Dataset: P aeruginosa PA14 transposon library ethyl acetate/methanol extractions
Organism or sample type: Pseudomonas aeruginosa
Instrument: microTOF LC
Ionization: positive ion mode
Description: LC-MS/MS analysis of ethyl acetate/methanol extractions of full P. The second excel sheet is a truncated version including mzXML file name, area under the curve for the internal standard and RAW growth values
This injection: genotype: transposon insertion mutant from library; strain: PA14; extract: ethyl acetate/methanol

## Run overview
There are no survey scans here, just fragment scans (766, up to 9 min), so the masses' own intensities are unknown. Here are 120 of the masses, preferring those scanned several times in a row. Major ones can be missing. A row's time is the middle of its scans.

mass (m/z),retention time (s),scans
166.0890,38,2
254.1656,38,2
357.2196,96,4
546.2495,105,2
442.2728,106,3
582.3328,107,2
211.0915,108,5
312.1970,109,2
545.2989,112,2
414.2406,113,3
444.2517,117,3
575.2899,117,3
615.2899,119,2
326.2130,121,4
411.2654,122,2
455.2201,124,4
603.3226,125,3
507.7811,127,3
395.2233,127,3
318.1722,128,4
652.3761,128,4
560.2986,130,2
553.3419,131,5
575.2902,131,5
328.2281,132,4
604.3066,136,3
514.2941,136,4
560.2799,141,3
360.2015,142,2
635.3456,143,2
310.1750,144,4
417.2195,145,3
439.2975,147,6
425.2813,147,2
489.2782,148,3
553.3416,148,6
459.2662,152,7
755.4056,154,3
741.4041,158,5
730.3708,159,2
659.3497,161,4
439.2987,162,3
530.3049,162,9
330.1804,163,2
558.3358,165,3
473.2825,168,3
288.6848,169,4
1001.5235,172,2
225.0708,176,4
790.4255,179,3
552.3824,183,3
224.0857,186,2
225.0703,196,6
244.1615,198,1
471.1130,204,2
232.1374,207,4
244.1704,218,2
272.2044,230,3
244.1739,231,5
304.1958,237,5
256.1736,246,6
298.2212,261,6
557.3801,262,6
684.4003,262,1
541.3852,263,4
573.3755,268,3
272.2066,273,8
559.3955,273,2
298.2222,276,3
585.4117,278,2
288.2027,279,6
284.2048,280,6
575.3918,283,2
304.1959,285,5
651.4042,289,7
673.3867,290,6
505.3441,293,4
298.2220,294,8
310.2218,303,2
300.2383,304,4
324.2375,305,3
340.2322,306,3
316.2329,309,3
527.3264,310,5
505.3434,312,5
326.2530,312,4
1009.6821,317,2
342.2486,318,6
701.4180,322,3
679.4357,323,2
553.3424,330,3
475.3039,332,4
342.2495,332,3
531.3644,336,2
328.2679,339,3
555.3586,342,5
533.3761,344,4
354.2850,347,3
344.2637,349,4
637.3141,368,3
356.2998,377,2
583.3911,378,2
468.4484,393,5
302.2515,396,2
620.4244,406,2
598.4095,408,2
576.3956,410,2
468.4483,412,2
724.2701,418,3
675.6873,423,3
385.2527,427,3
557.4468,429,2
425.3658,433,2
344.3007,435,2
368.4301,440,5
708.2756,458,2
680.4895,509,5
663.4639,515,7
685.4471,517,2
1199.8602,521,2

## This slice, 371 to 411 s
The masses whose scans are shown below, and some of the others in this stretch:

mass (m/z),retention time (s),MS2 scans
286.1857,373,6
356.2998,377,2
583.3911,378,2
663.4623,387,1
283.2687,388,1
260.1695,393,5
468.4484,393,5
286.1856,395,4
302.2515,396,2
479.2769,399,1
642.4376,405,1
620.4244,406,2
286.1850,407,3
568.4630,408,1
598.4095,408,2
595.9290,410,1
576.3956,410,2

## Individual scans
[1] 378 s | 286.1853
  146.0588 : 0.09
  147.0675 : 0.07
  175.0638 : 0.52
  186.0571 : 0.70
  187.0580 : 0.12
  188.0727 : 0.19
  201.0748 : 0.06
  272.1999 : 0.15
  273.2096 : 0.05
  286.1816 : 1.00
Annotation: C18H24NO2+; most likely C18H23NO2 as [M+H]+. No structure assigned. Estimated probability 0.73.
Structure candidates for C18H23NO2 [M+H]+, most likely first: 1-hydroxy-2-(non-1-en-1-yl)quinolin-4-one, CCCCCCCC=Cc1cc(=O)c2ccccc2n1O 17% | not listed 83%
Peak formulas, by exact mass: 286.1816: C18H24NO2+ (precursor) | 188.0727: C11H10NO2+ | 186.0571: C11H8NO2+ | 146.0588: C9H8NO+

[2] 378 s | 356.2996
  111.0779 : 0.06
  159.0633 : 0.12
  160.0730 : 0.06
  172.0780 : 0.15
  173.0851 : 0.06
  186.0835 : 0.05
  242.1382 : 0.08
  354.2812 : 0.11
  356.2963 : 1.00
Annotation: Ion formula probably C24H38NO+. This scan alone may not settle the call.

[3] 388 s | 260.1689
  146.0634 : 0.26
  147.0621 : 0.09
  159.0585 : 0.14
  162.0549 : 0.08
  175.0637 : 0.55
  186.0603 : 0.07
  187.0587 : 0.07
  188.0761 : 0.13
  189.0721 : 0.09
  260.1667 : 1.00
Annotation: Likely calcium adduct ion: CaC15H26N+. This scan alone may not settle the call. Estimated probability 0.67.

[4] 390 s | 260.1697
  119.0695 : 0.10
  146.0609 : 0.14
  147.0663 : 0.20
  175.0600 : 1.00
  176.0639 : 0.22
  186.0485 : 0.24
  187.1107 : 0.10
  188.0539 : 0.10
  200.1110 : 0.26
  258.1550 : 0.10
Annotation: Likely calcium adduct ion: CaC15H26N+. This scan alone may not settle the call. Estimated probability 0.69.

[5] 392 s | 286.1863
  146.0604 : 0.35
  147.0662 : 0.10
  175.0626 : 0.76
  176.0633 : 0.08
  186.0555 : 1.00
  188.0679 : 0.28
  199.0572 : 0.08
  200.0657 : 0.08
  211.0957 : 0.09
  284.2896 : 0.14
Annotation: Likely calcium adduct ion: CaC15H29NNa+. Estimated probability 0.79.

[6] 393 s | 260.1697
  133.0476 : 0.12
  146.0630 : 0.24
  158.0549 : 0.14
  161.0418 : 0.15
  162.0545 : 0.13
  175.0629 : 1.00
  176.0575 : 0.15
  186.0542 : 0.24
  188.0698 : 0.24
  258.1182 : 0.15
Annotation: Likely calcium adduct ion: CaC15H26N+. This scan alone may not settle the call. Estimated probability 0.66.

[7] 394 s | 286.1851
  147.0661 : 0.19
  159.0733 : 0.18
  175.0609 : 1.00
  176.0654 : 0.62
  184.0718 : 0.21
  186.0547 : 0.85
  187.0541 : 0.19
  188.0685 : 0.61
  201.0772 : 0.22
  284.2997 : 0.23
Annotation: Likely calcium adduct ion: CaC15H29NNa+. Estimated probability 0.79.

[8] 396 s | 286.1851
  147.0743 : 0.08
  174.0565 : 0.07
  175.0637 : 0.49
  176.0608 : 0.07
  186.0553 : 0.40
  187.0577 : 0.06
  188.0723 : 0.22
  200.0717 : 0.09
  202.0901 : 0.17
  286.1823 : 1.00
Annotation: Likely calcium adduct ion: CaC17H28N+. Estimated probability 0.81.

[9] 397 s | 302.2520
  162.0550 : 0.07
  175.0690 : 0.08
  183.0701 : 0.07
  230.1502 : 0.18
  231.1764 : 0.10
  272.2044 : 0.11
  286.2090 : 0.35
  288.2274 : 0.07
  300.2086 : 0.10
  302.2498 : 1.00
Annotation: Ion formula probably C20H32NO+. This scan alone may not settle the call.

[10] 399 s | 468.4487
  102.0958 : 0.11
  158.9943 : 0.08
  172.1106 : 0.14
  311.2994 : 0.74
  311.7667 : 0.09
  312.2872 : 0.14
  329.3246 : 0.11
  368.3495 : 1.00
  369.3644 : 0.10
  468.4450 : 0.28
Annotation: Tentatively CCCCCCCCCCCCCCCCCC(=O)OCCN1C(C)(C)CC(O)CC1(C)C or a related isomer (C29H57NO3, [M+H]+). Estimated probability 0.58.
Peak formulas, by exact mass: 468.4450: C29H58NO3+ (precursor) | 368.3495: C23H46NO2+ | 312.2872: C19H38NO2+

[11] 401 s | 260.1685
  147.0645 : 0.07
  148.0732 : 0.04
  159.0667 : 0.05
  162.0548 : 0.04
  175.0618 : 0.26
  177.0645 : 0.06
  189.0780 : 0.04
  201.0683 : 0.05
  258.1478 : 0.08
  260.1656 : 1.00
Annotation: Likely calcium adduct ion: CaC15H26N+. This scan alone may not settle the call. Estimated probability 0.70.

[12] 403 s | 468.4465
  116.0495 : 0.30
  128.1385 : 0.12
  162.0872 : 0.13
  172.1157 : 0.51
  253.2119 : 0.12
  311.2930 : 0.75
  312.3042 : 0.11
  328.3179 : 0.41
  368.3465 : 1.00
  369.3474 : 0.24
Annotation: Tentatively CCCCCCCCCCCCCCCCCC(=O)OCCN1C(C)(C)CC(O)CC1(C)C or a related isomer (C29H57NO3, [M+H]+). This scan alone may not settle the call. Estimated probability 0.56.
Peak formulas, by exact mass: 328.3179: C20H42NO2+ | 311.2930: C20H39O2+

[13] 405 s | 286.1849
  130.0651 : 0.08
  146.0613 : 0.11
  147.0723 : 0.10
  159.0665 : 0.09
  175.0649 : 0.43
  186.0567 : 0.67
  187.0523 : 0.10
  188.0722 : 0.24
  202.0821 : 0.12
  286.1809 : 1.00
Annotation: Likely calcium adduct ion: CaC15H29NNa+. Estimated probability 0.79.

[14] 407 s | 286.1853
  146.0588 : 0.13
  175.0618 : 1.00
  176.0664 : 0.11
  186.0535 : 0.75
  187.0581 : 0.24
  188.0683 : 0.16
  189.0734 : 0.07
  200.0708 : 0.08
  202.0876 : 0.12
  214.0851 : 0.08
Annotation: Likely calcium adduct ion: CaC15H29NNa+. Estimated probability 0.79.

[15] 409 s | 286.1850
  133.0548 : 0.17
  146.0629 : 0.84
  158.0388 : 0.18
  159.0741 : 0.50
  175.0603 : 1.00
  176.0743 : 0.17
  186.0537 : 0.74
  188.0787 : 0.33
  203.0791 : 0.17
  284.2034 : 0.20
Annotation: Likely calcium adduct ion: CaC17H28N+. Estimated probability 0.58.

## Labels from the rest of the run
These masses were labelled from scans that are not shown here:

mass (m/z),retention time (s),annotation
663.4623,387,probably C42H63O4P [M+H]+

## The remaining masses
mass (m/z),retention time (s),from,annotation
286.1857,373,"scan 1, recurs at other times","probably C18H23NO2 [M+H]+ (perhaps background, or a peak's tail)"
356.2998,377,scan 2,tentatively C24H38NO+
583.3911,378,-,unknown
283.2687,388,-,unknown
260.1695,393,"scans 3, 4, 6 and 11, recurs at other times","probably a calcium adduct ion (perhaps background, or a peak's tail)"
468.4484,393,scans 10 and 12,"tentatively CCCCCCCCCCCCCCCCCC(=O)OCCN1C(C)(C)CC(O)CC1(C)C or an isomer, C29H57NO3 [M+H]+, usually a lab contaminant"
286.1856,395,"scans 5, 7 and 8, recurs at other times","probably a calcium adduct ion (perhaps background, or a peak's tail)"
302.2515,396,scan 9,tentatively C20H32NO+
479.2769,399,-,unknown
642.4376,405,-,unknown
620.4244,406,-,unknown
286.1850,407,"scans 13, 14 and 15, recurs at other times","probably a calcium adduct ion (perhaps background, or a peak's tail)"
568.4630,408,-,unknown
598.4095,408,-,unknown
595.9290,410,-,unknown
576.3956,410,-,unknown